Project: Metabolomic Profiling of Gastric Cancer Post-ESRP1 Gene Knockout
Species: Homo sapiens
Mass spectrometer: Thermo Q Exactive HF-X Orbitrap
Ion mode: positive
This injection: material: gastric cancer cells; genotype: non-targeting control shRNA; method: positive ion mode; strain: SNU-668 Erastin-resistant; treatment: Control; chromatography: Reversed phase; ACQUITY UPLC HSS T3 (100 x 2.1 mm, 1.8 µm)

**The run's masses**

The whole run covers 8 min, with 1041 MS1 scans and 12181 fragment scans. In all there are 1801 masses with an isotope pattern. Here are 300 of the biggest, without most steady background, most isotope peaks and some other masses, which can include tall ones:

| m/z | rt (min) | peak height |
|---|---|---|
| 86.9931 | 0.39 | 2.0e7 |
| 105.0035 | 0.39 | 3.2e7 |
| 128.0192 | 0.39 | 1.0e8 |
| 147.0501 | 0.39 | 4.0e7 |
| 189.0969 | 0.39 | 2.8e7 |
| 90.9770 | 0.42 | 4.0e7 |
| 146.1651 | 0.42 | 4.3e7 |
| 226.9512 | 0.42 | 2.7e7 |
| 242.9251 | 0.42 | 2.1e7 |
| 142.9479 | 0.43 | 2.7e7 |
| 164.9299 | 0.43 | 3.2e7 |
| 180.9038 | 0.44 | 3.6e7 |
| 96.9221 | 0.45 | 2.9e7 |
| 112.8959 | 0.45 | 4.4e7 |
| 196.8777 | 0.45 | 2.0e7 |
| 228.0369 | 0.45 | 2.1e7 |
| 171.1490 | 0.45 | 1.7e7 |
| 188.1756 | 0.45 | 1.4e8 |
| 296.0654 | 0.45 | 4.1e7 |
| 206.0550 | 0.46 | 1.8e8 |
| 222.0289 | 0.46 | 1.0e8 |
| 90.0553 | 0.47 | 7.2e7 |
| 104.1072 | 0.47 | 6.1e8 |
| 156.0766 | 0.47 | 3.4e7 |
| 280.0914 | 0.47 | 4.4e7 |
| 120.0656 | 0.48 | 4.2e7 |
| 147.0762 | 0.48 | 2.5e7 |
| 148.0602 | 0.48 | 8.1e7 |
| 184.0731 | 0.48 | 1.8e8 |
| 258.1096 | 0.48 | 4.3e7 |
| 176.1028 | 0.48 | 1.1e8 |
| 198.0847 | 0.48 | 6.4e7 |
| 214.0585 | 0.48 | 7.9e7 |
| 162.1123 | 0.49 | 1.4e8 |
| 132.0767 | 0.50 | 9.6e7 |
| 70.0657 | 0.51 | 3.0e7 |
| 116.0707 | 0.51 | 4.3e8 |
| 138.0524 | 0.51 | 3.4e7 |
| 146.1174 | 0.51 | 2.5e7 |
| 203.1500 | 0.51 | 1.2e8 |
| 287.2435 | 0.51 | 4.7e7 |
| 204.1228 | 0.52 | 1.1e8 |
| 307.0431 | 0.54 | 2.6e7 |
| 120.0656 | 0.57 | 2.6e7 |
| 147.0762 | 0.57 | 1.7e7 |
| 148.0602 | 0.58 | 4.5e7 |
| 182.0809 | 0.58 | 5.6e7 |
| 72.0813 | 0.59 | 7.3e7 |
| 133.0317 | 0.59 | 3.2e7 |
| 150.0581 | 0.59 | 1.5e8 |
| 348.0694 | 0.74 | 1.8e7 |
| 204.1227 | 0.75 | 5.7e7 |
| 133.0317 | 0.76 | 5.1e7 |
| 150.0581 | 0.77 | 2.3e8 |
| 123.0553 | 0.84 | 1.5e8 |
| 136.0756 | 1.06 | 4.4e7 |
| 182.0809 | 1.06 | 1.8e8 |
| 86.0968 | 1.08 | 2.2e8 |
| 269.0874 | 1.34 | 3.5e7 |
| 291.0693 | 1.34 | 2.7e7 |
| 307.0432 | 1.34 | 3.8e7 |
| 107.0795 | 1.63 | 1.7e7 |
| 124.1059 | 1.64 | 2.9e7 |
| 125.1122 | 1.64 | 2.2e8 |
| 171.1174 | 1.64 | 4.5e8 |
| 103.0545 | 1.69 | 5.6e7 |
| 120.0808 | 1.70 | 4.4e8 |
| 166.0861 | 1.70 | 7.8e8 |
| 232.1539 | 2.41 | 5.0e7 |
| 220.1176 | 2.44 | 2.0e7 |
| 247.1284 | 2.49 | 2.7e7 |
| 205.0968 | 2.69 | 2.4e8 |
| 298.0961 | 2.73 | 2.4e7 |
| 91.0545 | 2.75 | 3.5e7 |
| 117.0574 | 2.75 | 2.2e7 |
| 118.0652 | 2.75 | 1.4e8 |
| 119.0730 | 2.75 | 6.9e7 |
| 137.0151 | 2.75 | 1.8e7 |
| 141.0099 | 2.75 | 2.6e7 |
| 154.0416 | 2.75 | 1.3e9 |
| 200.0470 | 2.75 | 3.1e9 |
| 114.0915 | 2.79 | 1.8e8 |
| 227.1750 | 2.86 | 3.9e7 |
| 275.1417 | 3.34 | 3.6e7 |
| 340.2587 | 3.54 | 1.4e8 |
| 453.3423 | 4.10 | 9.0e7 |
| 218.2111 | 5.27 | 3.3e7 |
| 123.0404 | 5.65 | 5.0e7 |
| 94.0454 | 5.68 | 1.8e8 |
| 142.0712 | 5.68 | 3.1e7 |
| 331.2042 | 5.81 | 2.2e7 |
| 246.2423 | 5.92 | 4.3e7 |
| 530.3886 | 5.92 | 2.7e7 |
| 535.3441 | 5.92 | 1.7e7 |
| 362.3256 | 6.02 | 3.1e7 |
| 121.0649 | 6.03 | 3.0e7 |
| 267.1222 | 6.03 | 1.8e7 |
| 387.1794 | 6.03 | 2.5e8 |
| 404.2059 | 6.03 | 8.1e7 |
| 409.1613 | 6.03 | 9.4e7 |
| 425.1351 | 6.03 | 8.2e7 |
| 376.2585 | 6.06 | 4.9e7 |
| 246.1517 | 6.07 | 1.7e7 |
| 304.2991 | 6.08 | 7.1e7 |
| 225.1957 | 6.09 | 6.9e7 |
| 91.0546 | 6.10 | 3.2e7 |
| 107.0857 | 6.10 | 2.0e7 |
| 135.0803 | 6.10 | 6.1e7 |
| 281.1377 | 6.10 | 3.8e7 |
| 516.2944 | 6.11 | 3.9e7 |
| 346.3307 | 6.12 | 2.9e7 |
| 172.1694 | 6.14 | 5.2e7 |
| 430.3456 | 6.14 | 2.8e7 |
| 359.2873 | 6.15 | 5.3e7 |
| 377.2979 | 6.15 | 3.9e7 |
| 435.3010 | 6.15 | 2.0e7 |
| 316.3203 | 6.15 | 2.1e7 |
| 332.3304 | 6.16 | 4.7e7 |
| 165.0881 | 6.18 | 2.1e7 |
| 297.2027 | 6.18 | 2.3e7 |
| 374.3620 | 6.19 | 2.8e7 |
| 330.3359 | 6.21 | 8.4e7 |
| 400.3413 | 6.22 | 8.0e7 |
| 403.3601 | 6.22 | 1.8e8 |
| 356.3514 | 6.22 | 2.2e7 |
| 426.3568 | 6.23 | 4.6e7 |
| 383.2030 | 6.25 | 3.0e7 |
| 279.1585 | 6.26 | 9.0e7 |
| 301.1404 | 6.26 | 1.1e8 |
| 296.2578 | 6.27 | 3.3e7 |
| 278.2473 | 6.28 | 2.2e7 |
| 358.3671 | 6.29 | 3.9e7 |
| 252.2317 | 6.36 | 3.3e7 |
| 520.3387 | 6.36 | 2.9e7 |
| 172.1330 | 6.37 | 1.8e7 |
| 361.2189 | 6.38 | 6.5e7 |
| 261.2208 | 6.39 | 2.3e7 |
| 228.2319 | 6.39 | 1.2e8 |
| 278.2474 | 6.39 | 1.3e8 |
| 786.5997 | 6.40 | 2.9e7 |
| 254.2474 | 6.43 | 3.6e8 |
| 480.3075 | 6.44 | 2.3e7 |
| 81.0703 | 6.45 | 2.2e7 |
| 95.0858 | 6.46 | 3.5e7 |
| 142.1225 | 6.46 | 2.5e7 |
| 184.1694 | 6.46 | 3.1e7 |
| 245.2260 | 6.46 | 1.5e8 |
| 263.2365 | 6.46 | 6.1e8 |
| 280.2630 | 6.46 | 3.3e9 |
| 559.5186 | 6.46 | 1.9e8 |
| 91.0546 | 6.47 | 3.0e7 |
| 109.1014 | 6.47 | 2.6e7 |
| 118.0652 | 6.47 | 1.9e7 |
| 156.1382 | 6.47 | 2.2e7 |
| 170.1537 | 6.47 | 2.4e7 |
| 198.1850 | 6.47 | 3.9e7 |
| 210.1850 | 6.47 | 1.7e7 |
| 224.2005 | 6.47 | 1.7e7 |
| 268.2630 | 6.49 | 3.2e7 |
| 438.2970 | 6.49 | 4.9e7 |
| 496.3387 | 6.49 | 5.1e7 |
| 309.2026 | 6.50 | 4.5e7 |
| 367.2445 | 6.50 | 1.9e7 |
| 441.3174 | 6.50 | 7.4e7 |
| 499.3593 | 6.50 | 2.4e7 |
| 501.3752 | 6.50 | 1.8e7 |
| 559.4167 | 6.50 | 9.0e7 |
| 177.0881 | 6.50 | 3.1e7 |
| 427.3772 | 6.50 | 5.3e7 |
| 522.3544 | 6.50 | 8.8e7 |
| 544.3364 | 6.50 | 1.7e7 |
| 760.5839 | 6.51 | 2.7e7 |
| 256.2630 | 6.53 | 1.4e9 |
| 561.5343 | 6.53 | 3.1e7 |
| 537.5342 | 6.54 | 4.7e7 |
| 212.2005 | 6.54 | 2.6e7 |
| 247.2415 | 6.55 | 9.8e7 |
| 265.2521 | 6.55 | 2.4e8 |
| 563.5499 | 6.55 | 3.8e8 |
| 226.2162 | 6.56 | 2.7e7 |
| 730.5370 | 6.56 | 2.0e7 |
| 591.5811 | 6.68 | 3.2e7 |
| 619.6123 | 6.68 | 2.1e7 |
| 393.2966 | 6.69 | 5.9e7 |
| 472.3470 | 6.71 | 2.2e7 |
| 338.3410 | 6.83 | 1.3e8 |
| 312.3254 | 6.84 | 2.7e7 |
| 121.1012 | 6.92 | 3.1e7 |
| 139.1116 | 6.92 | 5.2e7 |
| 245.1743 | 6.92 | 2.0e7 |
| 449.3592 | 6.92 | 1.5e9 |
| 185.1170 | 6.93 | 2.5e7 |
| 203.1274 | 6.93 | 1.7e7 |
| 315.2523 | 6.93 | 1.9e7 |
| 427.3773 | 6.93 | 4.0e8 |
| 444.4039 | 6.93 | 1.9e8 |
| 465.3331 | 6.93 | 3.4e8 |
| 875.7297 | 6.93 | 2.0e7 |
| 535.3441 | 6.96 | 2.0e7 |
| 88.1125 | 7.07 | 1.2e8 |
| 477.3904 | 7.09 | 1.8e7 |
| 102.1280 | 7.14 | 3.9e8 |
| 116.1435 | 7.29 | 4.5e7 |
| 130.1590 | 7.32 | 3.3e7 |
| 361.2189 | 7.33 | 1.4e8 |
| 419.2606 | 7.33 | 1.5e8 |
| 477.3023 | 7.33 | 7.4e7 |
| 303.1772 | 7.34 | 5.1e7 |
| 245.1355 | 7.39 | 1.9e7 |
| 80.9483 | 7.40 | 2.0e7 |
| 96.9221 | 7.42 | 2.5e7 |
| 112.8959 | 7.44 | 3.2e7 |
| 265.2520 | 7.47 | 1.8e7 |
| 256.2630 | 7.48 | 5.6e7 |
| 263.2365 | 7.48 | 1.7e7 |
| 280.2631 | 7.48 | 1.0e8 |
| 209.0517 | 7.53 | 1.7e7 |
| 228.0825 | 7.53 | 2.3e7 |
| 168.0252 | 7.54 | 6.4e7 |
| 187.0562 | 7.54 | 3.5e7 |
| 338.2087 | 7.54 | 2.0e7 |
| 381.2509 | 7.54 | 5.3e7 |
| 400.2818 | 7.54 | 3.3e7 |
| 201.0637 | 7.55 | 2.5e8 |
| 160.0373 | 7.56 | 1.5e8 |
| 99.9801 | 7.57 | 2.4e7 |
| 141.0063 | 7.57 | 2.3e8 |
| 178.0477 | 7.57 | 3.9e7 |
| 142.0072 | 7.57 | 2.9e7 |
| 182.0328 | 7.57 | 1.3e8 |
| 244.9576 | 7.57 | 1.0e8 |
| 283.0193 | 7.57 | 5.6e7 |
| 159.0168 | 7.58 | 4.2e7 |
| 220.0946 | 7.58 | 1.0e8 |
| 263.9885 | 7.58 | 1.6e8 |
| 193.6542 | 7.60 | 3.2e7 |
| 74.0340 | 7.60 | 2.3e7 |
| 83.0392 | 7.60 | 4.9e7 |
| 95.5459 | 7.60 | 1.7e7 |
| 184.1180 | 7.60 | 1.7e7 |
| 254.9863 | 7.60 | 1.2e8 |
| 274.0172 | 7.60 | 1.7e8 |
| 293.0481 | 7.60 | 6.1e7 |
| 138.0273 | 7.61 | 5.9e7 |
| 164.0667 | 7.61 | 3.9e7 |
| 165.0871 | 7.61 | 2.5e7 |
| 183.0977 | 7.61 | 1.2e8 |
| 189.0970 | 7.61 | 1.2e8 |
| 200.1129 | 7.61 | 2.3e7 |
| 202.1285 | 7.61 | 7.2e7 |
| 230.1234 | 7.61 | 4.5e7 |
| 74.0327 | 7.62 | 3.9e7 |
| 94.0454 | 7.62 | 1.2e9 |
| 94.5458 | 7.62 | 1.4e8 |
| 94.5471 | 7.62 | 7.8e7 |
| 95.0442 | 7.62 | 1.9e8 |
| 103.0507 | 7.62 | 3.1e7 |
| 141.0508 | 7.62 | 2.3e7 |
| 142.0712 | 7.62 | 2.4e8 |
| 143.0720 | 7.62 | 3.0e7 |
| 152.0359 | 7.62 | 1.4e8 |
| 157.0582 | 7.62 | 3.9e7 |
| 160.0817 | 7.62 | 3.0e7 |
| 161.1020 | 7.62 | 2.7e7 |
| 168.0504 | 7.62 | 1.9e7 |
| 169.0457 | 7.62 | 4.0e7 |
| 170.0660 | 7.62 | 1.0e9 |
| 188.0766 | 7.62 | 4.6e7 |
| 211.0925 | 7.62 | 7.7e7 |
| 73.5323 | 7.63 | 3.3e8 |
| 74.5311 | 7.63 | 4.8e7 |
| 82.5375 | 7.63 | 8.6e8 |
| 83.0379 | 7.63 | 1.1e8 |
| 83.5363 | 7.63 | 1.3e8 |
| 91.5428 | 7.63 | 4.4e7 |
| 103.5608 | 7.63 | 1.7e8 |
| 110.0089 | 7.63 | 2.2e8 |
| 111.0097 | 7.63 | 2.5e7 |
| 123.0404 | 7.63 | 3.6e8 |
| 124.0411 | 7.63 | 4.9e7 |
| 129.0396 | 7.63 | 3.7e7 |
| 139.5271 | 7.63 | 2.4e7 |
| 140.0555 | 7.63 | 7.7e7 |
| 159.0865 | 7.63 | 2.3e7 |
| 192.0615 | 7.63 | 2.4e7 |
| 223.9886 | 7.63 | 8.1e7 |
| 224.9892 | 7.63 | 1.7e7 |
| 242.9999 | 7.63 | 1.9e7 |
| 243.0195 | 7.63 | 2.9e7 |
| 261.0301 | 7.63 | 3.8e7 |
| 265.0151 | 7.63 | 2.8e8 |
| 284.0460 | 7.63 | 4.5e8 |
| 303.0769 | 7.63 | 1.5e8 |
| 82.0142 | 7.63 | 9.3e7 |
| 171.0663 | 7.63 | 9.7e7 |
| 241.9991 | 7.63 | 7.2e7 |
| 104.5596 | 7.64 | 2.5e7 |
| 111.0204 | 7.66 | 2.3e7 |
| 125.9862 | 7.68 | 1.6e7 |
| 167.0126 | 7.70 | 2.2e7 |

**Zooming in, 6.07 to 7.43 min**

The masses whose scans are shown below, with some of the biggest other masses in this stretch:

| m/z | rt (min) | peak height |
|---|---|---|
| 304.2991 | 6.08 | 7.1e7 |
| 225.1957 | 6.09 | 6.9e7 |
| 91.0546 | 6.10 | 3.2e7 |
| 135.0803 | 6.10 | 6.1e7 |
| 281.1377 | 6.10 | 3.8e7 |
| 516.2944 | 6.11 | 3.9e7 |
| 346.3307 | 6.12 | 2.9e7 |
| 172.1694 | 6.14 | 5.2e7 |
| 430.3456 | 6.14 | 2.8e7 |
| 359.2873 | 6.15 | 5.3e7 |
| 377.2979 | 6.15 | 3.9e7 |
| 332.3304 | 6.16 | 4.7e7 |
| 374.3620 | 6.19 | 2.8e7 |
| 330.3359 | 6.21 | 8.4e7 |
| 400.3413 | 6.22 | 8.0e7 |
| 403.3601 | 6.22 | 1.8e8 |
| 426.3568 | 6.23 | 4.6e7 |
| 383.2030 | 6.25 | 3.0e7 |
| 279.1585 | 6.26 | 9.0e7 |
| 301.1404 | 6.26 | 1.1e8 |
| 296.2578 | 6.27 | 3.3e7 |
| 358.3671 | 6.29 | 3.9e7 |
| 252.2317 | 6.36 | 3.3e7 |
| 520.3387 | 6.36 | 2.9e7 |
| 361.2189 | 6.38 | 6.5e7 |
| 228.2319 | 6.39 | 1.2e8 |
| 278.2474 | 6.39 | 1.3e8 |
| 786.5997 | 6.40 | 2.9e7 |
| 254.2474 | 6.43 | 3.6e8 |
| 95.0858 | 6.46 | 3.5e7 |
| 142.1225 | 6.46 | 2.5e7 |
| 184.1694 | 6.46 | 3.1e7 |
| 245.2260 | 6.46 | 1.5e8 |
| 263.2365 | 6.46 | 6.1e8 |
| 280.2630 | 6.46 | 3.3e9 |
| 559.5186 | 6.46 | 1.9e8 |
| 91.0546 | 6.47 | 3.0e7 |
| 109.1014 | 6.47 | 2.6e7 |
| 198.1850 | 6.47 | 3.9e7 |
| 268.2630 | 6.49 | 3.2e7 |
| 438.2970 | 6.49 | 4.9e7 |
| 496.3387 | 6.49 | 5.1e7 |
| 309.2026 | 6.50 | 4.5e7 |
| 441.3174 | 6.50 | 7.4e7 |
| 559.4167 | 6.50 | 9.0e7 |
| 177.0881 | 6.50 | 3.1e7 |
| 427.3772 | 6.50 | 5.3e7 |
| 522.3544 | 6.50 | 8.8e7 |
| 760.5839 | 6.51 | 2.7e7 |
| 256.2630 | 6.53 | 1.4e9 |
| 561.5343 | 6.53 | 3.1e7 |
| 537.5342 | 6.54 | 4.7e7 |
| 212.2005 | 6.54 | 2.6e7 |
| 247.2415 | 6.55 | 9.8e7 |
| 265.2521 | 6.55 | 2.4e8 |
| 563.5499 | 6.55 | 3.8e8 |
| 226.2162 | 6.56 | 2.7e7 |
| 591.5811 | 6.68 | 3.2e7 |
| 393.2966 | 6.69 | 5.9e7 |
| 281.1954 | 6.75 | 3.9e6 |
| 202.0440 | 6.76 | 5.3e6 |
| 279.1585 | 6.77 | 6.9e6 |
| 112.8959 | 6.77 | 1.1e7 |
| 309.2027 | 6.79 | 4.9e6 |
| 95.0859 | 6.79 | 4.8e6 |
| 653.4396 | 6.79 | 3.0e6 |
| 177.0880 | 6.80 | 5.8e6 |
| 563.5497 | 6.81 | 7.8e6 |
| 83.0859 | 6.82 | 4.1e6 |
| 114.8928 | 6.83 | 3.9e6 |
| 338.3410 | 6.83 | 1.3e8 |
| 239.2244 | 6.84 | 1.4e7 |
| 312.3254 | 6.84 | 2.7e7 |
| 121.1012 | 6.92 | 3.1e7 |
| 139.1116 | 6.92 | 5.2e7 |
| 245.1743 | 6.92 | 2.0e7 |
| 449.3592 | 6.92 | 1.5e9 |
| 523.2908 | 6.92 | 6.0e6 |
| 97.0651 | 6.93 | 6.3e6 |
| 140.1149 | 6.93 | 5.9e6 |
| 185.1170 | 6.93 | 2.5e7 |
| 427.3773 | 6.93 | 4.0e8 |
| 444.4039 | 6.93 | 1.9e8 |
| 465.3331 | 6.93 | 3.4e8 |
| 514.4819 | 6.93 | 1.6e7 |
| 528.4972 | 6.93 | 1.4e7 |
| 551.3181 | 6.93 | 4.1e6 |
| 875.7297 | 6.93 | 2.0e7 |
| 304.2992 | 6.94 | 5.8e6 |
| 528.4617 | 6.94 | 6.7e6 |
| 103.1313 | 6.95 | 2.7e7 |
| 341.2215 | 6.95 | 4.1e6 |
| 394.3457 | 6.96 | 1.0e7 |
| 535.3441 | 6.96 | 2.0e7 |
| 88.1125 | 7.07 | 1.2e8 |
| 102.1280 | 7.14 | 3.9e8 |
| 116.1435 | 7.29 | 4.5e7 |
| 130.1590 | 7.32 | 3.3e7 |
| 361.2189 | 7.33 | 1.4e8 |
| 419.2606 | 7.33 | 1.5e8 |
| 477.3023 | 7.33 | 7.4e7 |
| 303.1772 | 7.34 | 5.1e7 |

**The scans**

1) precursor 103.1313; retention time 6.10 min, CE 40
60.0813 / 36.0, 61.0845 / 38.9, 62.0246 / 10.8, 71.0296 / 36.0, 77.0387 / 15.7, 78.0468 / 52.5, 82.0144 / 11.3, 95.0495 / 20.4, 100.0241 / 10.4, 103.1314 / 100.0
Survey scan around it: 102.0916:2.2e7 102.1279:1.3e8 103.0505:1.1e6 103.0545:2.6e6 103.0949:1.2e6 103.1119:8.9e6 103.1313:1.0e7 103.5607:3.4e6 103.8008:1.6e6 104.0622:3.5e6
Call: Mass differences fit C3H6 to 61.0845. No confident formula. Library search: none. The spectrum may be mixed.

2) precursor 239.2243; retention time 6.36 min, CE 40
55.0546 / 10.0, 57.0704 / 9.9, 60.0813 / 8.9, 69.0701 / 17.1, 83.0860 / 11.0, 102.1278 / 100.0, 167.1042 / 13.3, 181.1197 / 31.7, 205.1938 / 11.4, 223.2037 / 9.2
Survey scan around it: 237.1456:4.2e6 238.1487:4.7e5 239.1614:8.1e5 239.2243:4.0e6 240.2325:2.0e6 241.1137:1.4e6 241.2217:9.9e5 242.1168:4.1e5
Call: Small ions: 102.1278 C6H16N+, 60.0813 C3H10N+. No confident formula. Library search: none.

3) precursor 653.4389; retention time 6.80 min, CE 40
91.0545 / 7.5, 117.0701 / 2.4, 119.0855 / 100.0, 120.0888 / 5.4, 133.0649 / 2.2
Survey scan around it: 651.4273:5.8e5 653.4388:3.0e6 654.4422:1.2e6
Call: Small ions: 119.0855 C9H11+, 91.0545 C7H7+. Tentative formulas, best first: C33H66O10P+ 0.44; C40H61O7+ 0.27. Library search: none.

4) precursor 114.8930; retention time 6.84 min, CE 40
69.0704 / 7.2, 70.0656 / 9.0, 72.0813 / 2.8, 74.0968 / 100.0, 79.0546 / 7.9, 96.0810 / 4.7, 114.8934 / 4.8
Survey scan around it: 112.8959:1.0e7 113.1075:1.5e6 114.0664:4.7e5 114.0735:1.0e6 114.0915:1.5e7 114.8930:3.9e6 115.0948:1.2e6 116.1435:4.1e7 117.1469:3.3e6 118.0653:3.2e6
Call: No confident formula. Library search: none.

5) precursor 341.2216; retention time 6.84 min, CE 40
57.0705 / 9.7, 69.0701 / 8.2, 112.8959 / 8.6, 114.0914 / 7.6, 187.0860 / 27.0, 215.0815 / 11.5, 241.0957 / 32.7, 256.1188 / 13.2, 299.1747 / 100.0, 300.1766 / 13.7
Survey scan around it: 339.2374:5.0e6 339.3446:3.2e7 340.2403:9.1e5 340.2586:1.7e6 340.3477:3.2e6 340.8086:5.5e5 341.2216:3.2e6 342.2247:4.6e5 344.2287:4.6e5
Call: Mass differences fit C3H6 to 299.1747. Small ions: 114.0914 C6H12NO+, 69.0701 C5H9+, 57.0705 C4H9+. No confident formula. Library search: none.

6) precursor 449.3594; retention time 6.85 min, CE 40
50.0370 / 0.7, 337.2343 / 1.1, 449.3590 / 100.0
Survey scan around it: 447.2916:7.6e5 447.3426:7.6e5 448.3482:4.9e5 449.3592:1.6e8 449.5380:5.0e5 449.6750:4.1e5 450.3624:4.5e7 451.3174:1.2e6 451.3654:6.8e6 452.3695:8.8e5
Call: Likely formula C26H50O4 ([M+Na]+, ion C26H50NaO4+). Estimated probability 0.78. Class: Fatty Acyls.
Peaks: 337.2343 = C18H34NaO4+; 449.3590 = precursor
Candidates for C26H50O4 [M+Na]+, with the chance of each: bis (2ethylhexyl) sebacate, CCCCC(CC)COC(=O)CCCCCCCCC(=O)OCC(CC)CCCC 0.16; Dioctyl sebacate, CCCCCCCCOC(=O)CCCCCCCCC(=O)OCCCCCCCC 0.12; bis(6-methylheptyl) decanedioate, CC(C)CCCCCOC(=O)CCCCCCCCC(=O)OCCCCCC(C)C 0.07; other 0.65

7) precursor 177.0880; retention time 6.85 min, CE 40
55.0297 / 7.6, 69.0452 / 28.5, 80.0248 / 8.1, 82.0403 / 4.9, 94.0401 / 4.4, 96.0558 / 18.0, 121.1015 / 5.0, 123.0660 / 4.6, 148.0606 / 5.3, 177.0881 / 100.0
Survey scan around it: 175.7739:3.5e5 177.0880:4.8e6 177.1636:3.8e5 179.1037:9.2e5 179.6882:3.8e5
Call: Likely formula C7H8N6 ([M+H]+, ion C7H9N6+). Estimated probability 0.79.
Peaks: 55.0297 = C2H3N2+; 69.0452 = C3H5N2+; 80.0248 = C3H2N3+ loss of C4H7N3; 82.0403 = C3H4N3+ loss of C4H5N3; 94.0401 = C4H4N3+ loss of C3H5N3; 96.0558 = C4H6N3+ loss of C3H3N3; 123.0660 = C5H7N4+ loss of C2H2N2; 177.0881 = precursor

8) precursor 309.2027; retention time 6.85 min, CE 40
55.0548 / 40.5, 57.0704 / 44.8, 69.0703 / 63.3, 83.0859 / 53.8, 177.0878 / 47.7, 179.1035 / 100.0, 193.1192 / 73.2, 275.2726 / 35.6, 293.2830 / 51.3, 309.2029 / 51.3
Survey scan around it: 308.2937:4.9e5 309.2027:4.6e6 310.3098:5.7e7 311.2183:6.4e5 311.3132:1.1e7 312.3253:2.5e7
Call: Small ions: 83.0859 C6H11+, 69.0703 C5H9+, 57.0704 C4H9+, 55.0548 C4H7+. No confident formula. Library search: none.

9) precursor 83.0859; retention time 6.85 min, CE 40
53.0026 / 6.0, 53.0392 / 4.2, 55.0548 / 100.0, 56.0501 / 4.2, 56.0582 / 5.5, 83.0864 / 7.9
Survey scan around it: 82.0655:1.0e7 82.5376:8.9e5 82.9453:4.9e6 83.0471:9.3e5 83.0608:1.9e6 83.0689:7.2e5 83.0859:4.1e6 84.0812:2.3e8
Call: Mass differences fit C2H4 to 55.0548. Small ions: 55.0548 C4H7+. No confident formula. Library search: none. The spectrum may be mixed.

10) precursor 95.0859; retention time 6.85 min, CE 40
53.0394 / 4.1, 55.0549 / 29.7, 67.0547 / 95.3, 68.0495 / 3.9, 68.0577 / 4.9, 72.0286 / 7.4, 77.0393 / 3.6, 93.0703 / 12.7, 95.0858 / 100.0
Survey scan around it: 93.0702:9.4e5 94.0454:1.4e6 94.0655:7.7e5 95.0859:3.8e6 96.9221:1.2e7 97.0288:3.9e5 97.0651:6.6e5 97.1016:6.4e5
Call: Mass differences fit C2H4 to 67.0547. Small ions: 93.0703 C7H9+, 67.0547 C5H7+. No confident formula. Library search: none.

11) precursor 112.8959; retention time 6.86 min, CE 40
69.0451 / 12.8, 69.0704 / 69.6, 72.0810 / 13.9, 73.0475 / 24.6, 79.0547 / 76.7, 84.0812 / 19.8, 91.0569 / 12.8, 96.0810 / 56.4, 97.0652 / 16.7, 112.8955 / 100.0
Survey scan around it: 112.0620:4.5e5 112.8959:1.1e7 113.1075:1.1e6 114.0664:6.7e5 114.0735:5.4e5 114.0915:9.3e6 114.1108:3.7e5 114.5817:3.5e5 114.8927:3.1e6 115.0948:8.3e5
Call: No confident formula. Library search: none.

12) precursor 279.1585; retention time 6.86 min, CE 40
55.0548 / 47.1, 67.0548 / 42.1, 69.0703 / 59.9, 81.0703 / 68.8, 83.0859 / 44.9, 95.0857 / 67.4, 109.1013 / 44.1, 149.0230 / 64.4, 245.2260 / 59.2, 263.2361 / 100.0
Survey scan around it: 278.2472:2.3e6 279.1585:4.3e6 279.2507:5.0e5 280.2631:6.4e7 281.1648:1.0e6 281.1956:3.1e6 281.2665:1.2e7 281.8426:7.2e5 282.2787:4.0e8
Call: Likely formula C16H22O4 ([M+H]+, ion C16H23O4+). Estimated probability 0.98. Class: Benzene and substituted derivatives.
Peaks: 55.0548 = C4H7+; 67.0548 = C5H7+; 69.0703 = C5H9+; 81.0703 = C6H9+; 83.0859 = C6H11+; 95.0857 = C7H11+; 109.1013 = C8H13+; 149.0230 = C8H5O3+

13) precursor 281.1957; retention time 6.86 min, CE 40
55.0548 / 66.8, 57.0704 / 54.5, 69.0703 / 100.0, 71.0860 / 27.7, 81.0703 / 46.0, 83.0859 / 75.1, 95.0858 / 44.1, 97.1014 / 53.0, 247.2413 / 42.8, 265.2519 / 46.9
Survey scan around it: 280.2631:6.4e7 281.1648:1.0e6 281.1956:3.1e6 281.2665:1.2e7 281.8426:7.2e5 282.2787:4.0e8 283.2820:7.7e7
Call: Best ion formula, uncertain: C13H29O6+. Estimated probability 0.65. The spectrum may be mixed.
Peaks: 55.0548 = C4H7+; 57.0704 = C4H9+; 69.0703 = C5H9+; 71.0860 = C5H11+; 81.0703 = C6H9+; 83.0859 = C6H11+; 95.0858 = C7H11+; 97.1014 = C7H13+

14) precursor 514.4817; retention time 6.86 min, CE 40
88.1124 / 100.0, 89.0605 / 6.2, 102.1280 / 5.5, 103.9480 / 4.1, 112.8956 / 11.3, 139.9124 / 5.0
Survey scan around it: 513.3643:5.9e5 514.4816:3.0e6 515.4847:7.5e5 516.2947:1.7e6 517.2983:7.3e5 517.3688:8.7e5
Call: Best ion formula, uncertain: C31H64NO4+. This scan alone may not settle the call. Estimated probability 0.75.
Peaks: 88.1124 = C5H14N+; 102.1280 = C6H16N+

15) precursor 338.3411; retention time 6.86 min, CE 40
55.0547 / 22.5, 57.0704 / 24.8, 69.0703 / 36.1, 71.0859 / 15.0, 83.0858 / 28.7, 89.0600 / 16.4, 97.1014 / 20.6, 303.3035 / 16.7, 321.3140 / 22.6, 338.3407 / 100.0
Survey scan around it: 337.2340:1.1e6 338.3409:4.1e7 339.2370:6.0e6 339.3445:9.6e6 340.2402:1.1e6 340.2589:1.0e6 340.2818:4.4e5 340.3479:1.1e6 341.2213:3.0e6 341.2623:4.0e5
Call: Likely formula C22H43NO ([M+H]+, ion C22H44NO+). Estimated probability 0.92. Class: Fatty Acyls.
Peaks: 55.0547 = C4H7+; 57.0704 = C4H9+; 69.0703 = C5H9+; 71.0859 = C5H11+; 83.0858 = C6H11+; 97.1014 = C7H13+; 338.3407 = precursor

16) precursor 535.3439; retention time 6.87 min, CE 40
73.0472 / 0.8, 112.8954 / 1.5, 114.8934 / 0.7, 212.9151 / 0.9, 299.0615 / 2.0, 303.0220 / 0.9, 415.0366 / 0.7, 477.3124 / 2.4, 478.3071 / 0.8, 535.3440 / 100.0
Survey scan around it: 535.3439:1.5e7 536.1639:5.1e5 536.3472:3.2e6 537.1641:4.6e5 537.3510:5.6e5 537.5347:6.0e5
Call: Reads as siloxane background ion. This scan alone may not settle the call. Estimated probability 0.93.

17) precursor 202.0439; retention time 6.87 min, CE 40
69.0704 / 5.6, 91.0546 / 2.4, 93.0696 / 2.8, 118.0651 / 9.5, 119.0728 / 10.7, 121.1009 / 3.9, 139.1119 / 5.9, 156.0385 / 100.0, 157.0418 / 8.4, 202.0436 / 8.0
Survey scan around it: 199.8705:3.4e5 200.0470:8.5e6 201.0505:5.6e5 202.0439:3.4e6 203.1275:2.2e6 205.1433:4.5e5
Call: Composition C9H11ClNO2+; not identified further. The selected precursor is its M+2 isotope peak.

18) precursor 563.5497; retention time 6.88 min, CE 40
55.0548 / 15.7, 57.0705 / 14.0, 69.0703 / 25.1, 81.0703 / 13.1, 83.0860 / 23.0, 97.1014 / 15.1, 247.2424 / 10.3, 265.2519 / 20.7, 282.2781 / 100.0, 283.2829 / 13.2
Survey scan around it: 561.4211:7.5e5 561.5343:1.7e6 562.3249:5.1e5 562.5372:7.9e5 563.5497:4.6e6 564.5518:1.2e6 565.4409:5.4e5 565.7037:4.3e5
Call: Composition C36H71N2O2+; not identified further. Estimated probability 0.94. Class: Fatty Acyls.
Peaks: 55.0548 = C4H7+; 57.0705 = C4H9+; 69.0703 = C5H9+; 81.0703 = C6H9+; 83.0860 = C6H11+; 97.1014 = C7H13+; 247.2424 = C18H31+; 265.2519 = C18H33O+

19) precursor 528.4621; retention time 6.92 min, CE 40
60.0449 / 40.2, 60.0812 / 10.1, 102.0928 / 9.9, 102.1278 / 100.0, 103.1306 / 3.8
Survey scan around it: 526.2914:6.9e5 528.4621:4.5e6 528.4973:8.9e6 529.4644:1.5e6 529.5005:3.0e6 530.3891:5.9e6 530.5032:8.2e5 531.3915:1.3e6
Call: Small ions: 102.1278 C6H16N+, 60.0812 C3H10N+, 60.0449 C2H6NO+. Tentative formulas, best first: C31H62NO5+ 0.87. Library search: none. The spectrum may be mixed.

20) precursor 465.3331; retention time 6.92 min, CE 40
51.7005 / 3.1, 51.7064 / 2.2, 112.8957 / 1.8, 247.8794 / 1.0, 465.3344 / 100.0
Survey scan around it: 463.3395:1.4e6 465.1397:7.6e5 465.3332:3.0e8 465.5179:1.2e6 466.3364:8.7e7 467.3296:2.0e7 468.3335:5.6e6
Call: Appears at about the same time as scan 6, and together they fit one molecule, C26H50O4, as [M+Na]+ there and [M+K]+ here. That would make the ion C26H50KO4+.

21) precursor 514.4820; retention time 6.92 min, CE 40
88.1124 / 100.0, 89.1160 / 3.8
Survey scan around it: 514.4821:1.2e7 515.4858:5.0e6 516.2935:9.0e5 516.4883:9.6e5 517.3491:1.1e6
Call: Best ion formula, uncertain: C31H64NO4+. This scan alone may not settle the call. Estimated probability 0.75.
Peaks: 88.1124 = C5H14N+

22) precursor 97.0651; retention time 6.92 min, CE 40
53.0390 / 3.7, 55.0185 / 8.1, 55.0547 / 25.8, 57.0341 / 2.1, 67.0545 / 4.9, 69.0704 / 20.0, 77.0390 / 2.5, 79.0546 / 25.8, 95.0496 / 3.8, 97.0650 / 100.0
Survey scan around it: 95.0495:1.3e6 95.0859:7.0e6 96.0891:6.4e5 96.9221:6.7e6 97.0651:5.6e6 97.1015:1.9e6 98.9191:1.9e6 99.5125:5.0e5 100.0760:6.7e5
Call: Likely formula C6H8O ([M+H]+, ion C6H9O+). Estimated probability 0.83. The spectrum may be mixed.
Peaks: 53.0390 = C4H5+ loss of C2H4O; 55.0185 = C3H3O+ loss of C3H6; 55.0547 = C4H7+ loss of C2H2O; 57.0341 = C3H5O+ loss of C3H4; 67.0545 = C5H7+ loss of CH2O; 69.0704 = C5H9+ loss of CO; 79.0546 = C6H7+ loss of H2O; 97.0650 = precursor
Candidates for C6H8O [M+H]+, with the chance of each: 2-cyclohexen-1-one, O=C1C=CCCC1 0.12; 3-methyl-2-cyclopenten-1-one, CC1=CC(=O)CC1 0.11; CC1=CCCC1=O 0.06; other 0.71

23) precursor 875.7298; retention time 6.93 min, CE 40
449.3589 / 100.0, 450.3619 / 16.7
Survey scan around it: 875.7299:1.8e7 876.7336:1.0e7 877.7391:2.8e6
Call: Comes out with scan 6, and the two masses fit one molecule, C26H50O4, as [M+Na]+ there and [2M+Na]+ here. That would make the ion C52H100NaO8+.

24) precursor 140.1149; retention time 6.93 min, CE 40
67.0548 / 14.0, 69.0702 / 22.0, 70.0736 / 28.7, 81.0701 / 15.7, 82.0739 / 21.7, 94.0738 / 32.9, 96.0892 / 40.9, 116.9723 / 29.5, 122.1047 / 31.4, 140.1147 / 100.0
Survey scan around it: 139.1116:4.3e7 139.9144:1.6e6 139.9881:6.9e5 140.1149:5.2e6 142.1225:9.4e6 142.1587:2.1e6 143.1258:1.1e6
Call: Composition C9H15O+; not identified further. The selected precursor is its M+1 isotope peak.

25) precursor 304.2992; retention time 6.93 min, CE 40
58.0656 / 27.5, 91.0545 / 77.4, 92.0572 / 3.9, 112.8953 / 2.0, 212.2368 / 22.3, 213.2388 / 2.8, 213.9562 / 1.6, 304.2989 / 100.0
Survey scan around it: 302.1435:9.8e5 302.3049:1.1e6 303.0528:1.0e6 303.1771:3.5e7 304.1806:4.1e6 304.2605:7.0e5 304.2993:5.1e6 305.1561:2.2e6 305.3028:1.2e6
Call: [M]+ of C21H38N; a weak lead is Benzododecinium, CCCCCCCCCCCC[N+](C)(C)Cc1ccccc1 or something close to it. Estimated probability 0.50. Class: Benzene and substituted derivatives.
Peaks: 58.0656 = C3H8N+; 91.0545 = C7H7+; 212.2368 = C14H30N+ loss of C7H8; 304.2989 = precursor

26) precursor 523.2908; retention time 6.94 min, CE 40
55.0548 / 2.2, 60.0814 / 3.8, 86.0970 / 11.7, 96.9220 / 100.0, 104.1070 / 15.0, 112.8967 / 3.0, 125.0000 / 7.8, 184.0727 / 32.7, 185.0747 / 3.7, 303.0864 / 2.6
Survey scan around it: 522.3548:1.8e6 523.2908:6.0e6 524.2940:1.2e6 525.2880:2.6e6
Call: Small ions: 104.1070 C5H14NO+, 86.0970 C5H12N+. Often a marker: 104.1070 (choline); isomers are possible. No confident formula. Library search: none.

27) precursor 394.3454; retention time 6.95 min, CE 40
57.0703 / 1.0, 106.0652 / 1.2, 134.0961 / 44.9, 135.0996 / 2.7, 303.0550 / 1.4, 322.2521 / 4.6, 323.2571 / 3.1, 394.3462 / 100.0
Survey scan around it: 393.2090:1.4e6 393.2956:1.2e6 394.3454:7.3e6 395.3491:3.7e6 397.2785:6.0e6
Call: [M+H]+ of C28H43N, probably DODPA, CC(C)(C)CC(C)(C)c1ccc(Nc2ccc(C(C)(C)CC(C)(C)C)cc2)cc1. Estimated probability 0.70. Class: Benzene and substituted derivatives.
Peaks: 134.0961 = C9H12N+; 394.3462 = precursor
Candidates for C28H43N [M+H]+, with the chance of each: DODPA, CC(C)(C)CC(C)(C)c1ccc(Nc2ccc(C(C)(C)CC(C)(C)C)cc2)cc1 0.70; CCCCCC(C)(C)c1ccc(Nc2ccc(C(C)(C)CCCCC)cc2)cc1 0.12; CCC(C)(C)C(C)(C)c1ccc(Nc2ccc(C(C)(C)C(C)(C)CC)cc2)cc1 0.04; other 0.14

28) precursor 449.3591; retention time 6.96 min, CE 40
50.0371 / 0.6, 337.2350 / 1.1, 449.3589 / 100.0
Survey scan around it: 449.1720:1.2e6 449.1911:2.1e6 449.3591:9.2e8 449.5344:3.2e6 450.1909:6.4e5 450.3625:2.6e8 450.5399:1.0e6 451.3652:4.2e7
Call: Likely formula C26H50O4 ([M+Na]+, ion C26H50NaO4+). Estimated probability 0.78. Class: Fatty Acyls.
Peaks: 337.2350 = C18H34NaO4+; 449.3589 = precursor
Candidates for C26H50O4 [M+Na]+, with the chance of each: bis (2ethylhexyl) sebacate, CCCCC(CC)COC(=O)CCCCCCCCC(=O)OCC(CC)CCCC 0.16; Dioctyl sebacate, CCCCCCCCOC(=O)CCCCCCCCC(=O)OCCCCCCCC 0.12; bis(6-methylheptyl) decanedioate, CC(C)CCCCCOC(=O)CCCCCCCCC(=O)OCCCCCC(C)C 0.07; other 0.65

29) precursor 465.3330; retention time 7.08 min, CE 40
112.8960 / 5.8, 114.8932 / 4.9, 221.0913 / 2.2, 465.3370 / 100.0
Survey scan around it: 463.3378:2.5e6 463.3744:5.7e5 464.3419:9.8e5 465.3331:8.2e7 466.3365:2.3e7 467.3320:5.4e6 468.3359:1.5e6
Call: This mass peaks at the same time as that of scan 6, and together they fit one molecule, C26H50O4, as [M+Na]+ there and [M+K]+ here. That would make the ion C26H50KO4+.

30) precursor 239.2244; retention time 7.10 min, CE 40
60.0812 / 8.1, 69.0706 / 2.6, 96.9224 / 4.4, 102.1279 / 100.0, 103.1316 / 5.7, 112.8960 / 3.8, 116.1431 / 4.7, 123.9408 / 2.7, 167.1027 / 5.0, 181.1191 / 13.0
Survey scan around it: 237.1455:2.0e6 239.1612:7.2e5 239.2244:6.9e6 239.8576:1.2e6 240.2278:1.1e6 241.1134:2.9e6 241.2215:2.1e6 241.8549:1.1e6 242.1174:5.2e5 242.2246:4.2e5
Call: Small ions: 102.1279 C6H16N+, 60.0812 C3H10N+. No confident formula. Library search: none.

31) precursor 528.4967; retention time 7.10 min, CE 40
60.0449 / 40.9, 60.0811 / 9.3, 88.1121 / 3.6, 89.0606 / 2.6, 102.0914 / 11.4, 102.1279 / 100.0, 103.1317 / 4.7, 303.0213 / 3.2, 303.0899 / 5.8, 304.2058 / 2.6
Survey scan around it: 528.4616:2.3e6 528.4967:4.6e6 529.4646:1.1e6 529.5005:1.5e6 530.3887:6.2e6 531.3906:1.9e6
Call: Small ions: 102.1279 C6H16N+, 102.0914 C5H12NO+, 60.0811 C3H10N+, 60.0449 C2H6NO+. Tentative formulas, best first: C32H66NO4+ 0.69. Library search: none.

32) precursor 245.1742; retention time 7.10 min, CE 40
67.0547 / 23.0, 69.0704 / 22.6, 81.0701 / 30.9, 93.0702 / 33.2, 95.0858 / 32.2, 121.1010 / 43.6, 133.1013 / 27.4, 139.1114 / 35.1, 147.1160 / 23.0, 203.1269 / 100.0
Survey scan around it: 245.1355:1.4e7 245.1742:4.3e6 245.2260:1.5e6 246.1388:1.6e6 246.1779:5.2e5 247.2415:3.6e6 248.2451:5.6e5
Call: Likely formula C13H24O4 ([M+H]+, ion C13H25O4+). Estimated probability 0.93. The spectrum may be mixed.
Peaks: 67.0547 = C5H7+; 69.0704 = C5H9+; 81.0701 = C6H9+; 93.0702 = C7H9+; 95.0858 = C7H11+; 121.1010 = C9H13+; 133.1013 = C10H13+; 139.1114 = C9H15O+; 147.1160 = C11H15+

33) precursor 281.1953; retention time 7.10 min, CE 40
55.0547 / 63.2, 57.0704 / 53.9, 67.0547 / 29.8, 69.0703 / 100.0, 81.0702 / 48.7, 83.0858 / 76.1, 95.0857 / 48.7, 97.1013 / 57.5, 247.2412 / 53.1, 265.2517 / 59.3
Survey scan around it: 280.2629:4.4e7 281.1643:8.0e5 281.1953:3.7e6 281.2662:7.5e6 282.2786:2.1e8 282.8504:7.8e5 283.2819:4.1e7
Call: Best ion formula, uncertain: C13H29O6+. Estimated probability 0.65. The spectrum may be mixed.
Peaks: 55.0547 = C4H7+; 57.0704 = C4H9+; 67.0547 = C5H7+; 69.0703 = C5H9+; 81.0702 = C6H9+; 83.0858 = C6H11+; 95.0857 = C7H11+; 97.1013 = C7H13+

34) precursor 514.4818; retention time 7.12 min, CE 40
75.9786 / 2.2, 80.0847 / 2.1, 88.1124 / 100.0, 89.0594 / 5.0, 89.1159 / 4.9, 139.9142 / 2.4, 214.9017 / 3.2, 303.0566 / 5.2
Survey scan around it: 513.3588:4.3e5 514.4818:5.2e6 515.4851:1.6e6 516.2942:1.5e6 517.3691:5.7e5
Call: Best ion formula, uncertain: C31H64NO4+. This scan alone may not settle the call. Estimated probability 0.80.

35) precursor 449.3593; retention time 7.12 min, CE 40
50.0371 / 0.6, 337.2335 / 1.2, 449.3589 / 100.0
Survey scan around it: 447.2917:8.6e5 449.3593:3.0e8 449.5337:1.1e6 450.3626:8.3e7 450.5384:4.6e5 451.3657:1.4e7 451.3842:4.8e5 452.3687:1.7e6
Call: Composition C26H50NaO4+; not identified further. This scan alone may not settle the call.

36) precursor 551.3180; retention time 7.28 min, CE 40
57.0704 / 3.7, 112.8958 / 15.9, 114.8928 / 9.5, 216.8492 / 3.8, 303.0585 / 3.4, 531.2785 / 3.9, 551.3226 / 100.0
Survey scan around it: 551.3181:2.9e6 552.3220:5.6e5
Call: Composition C25H52KO10+; not identified further. Another ion of the same compound would help confirm this.

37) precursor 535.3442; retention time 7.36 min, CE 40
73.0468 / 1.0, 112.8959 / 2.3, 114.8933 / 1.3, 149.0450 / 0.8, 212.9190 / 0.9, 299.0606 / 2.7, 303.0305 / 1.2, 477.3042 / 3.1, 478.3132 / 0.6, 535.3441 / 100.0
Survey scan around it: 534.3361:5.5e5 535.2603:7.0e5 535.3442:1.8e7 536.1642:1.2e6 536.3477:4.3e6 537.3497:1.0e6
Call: Reads as siloxane background ion. This scan alone may not settle the call. Estimated probability 0.93.

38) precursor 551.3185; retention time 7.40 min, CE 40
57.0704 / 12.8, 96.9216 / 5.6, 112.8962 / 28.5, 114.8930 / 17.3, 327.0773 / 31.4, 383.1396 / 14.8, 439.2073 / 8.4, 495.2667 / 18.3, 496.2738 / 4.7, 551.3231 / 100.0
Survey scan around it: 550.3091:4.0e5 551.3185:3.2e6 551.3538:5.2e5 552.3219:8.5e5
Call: Composition C25H52KO10+; not identified further. Another ion of the same compound would help confirm this.

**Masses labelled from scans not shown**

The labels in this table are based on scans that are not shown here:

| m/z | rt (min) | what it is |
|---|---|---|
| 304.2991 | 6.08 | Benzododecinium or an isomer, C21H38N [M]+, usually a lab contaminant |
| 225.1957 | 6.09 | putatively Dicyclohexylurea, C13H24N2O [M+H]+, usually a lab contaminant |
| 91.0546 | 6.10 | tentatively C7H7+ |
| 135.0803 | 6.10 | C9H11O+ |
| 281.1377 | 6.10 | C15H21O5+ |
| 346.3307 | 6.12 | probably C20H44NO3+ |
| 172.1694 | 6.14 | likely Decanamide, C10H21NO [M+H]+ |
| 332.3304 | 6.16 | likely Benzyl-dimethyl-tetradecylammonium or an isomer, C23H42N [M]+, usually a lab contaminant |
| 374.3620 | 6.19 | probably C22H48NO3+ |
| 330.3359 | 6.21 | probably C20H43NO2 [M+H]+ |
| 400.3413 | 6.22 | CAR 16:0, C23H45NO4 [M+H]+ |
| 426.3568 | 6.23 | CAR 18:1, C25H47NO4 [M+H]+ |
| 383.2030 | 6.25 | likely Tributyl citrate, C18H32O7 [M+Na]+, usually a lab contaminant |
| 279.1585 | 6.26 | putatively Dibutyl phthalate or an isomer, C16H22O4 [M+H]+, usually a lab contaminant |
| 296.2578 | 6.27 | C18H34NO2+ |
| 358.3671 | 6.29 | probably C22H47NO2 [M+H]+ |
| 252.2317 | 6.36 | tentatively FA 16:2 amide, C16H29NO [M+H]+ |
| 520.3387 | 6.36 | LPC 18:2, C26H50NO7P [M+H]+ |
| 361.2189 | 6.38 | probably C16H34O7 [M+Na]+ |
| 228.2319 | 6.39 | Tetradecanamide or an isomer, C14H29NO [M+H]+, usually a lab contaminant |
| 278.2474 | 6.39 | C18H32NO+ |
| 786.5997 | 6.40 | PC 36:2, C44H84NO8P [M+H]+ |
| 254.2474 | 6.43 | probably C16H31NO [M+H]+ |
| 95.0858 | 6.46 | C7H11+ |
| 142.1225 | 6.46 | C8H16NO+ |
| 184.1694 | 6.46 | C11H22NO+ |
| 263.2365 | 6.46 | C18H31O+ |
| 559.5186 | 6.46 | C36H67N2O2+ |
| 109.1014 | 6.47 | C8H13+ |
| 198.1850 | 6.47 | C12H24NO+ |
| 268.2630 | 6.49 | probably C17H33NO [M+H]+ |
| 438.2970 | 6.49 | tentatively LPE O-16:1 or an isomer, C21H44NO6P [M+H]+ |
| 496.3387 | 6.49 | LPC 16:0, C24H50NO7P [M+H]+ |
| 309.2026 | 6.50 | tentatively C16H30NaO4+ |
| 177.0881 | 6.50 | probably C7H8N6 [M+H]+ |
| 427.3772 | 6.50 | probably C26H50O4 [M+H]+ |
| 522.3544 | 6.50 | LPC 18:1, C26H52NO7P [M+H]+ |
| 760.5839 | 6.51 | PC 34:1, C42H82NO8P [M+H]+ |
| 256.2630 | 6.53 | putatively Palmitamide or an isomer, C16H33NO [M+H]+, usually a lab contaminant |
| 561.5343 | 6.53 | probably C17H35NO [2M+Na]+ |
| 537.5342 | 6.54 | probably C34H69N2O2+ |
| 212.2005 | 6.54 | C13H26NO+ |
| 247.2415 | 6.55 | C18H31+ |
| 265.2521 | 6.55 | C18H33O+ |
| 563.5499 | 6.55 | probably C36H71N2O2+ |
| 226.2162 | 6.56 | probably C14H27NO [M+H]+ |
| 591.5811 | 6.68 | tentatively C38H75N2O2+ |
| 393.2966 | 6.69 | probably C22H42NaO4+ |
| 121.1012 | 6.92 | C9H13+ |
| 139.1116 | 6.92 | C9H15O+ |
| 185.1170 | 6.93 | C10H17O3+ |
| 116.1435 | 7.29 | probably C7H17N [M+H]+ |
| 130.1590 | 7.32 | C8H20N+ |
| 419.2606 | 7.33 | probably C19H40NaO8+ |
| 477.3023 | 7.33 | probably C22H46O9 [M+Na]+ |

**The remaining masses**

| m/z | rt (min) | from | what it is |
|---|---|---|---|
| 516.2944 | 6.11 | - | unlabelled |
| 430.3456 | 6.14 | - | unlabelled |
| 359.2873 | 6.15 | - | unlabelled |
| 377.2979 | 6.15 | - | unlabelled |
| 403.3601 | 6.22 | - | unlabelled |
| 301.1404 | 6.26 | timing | probably [M+Na]+ of the molecule that gives 279.1585 (putatively Dibutyl phthalate or an isomer), usually a lab contaminant |
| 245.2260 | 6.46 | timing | probably [M+H-H2O]+ of the molecule that gives 263.2365 (C18H30O) |
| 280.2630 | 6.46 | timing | probably [M+NH4]+ of the molecule that gives 263.2365 (C18H30O) |
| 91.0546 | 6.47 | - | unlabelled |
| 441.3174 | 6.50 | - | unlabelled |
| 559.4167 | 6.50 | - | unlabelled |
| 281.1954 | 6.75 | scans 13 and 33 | tentatively C13H29O6+ (the spectrum may be mixed) |
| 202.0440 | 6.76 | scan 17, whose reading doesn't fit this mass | unlabelled |
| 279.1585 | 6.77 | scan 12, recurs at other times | probably C16H22O4 [M+H]+ (perhaps background, or a peak's tail) |
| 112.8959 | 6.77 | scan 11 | unlabelled |
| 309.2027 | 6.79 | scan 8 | unlabelled |
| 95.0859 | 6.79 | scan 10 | unlabelled |
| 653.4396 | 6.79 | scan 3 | unlabelled |
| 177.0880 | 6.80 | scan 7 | probably C7H8N6 [M+H]+ |
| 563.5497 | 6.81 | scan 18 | C36H71N2O2+ |
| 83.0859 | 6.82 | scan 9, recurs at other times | unlabelled (perhaps background, or a peak's tail) |
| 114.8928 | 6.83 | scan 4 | unlabelled |
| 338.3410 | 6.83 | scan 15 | probably C22H43NO [M+H]+ |
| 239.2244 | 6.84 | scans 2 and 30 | unlabelled |
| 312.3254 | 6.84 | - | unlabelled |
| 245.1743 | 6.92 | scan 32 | probably C13H24O4 [M+H]+ (the spectrum may be mixed) |
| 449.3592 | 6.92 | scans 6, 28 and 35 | probably C26H50O4 [M+Na]+ |
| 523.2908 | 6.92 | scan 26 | unlabelled |
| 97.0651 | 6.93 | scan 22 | probably C6H8O [M+H]+ (the spectrum may be mixed) |
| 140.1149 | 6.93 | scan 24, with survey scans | probably an isotope peak of 139.1116 |
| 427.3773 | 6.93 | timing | probably [M+H]+ of the molecule that gives 449.3592 (C26H50O4) |
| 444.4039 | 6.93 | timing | probably [M+NH4]+ of the molecule that gives 449.3592 (C26H50O4) |
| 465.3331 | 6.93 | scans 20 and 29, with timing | probably [M+K]+ of the molecule that gives 449.3592 (C26H50O4) |
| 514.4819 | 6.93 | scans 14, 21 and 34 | tentatively C31H64NO4+ |
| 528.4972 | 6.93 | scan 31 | unlabelled |
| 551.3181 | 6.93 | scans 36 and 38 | probably C25H52KO10+ |
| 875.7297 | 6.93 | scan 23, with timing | probably [2M+Na]+ of the molecule that gives 449.3592 (C26H50O4) |
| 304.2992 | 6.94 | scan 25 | tentatively Benzododecinium or an isomer, C21H38N [M]+, usually a lab contaminant |
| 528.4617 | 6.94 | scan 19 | unlabelled |
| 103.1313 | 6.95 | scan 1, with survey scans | probably an isotope peak of 102.1280 |
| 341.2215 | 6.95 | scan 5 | unlabelled |
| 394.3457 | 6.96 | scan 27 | likely DODPA, C28H43N [M+H]+, usually a lab contaminant |
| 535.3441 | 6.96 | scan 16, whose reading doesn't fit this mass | unlabelled |
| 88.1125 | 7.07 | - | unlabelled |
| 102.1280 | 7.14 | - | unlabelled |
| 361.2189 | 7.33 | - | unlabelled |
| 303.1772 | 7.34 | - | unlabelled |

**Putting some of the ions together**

- At 6.26 min, 2 masses probably come from one molecule, putatively Dibutyl phthalate or an isomer (C16H22O4), usually a lab contaminant: 279.1585 [M+H]+ and 301.1404 [M+Na]+.
- At 6.46 min, 3 masses probably come from one molecule, C18H30O: 263.2365 [M+H]+, 280.2630 [M+NH4]+ and 245.2260 [M+H-H2O]+.
- At 6.92 min, 5 masses probably come from one molecule, C26H50O4: 449.3592 [M+Na]+, 427.3773 [M+H]+, 444.4039 [M+NH4]+, 465.3331 [M+K]+ and 875.7297 [2M+Na]+.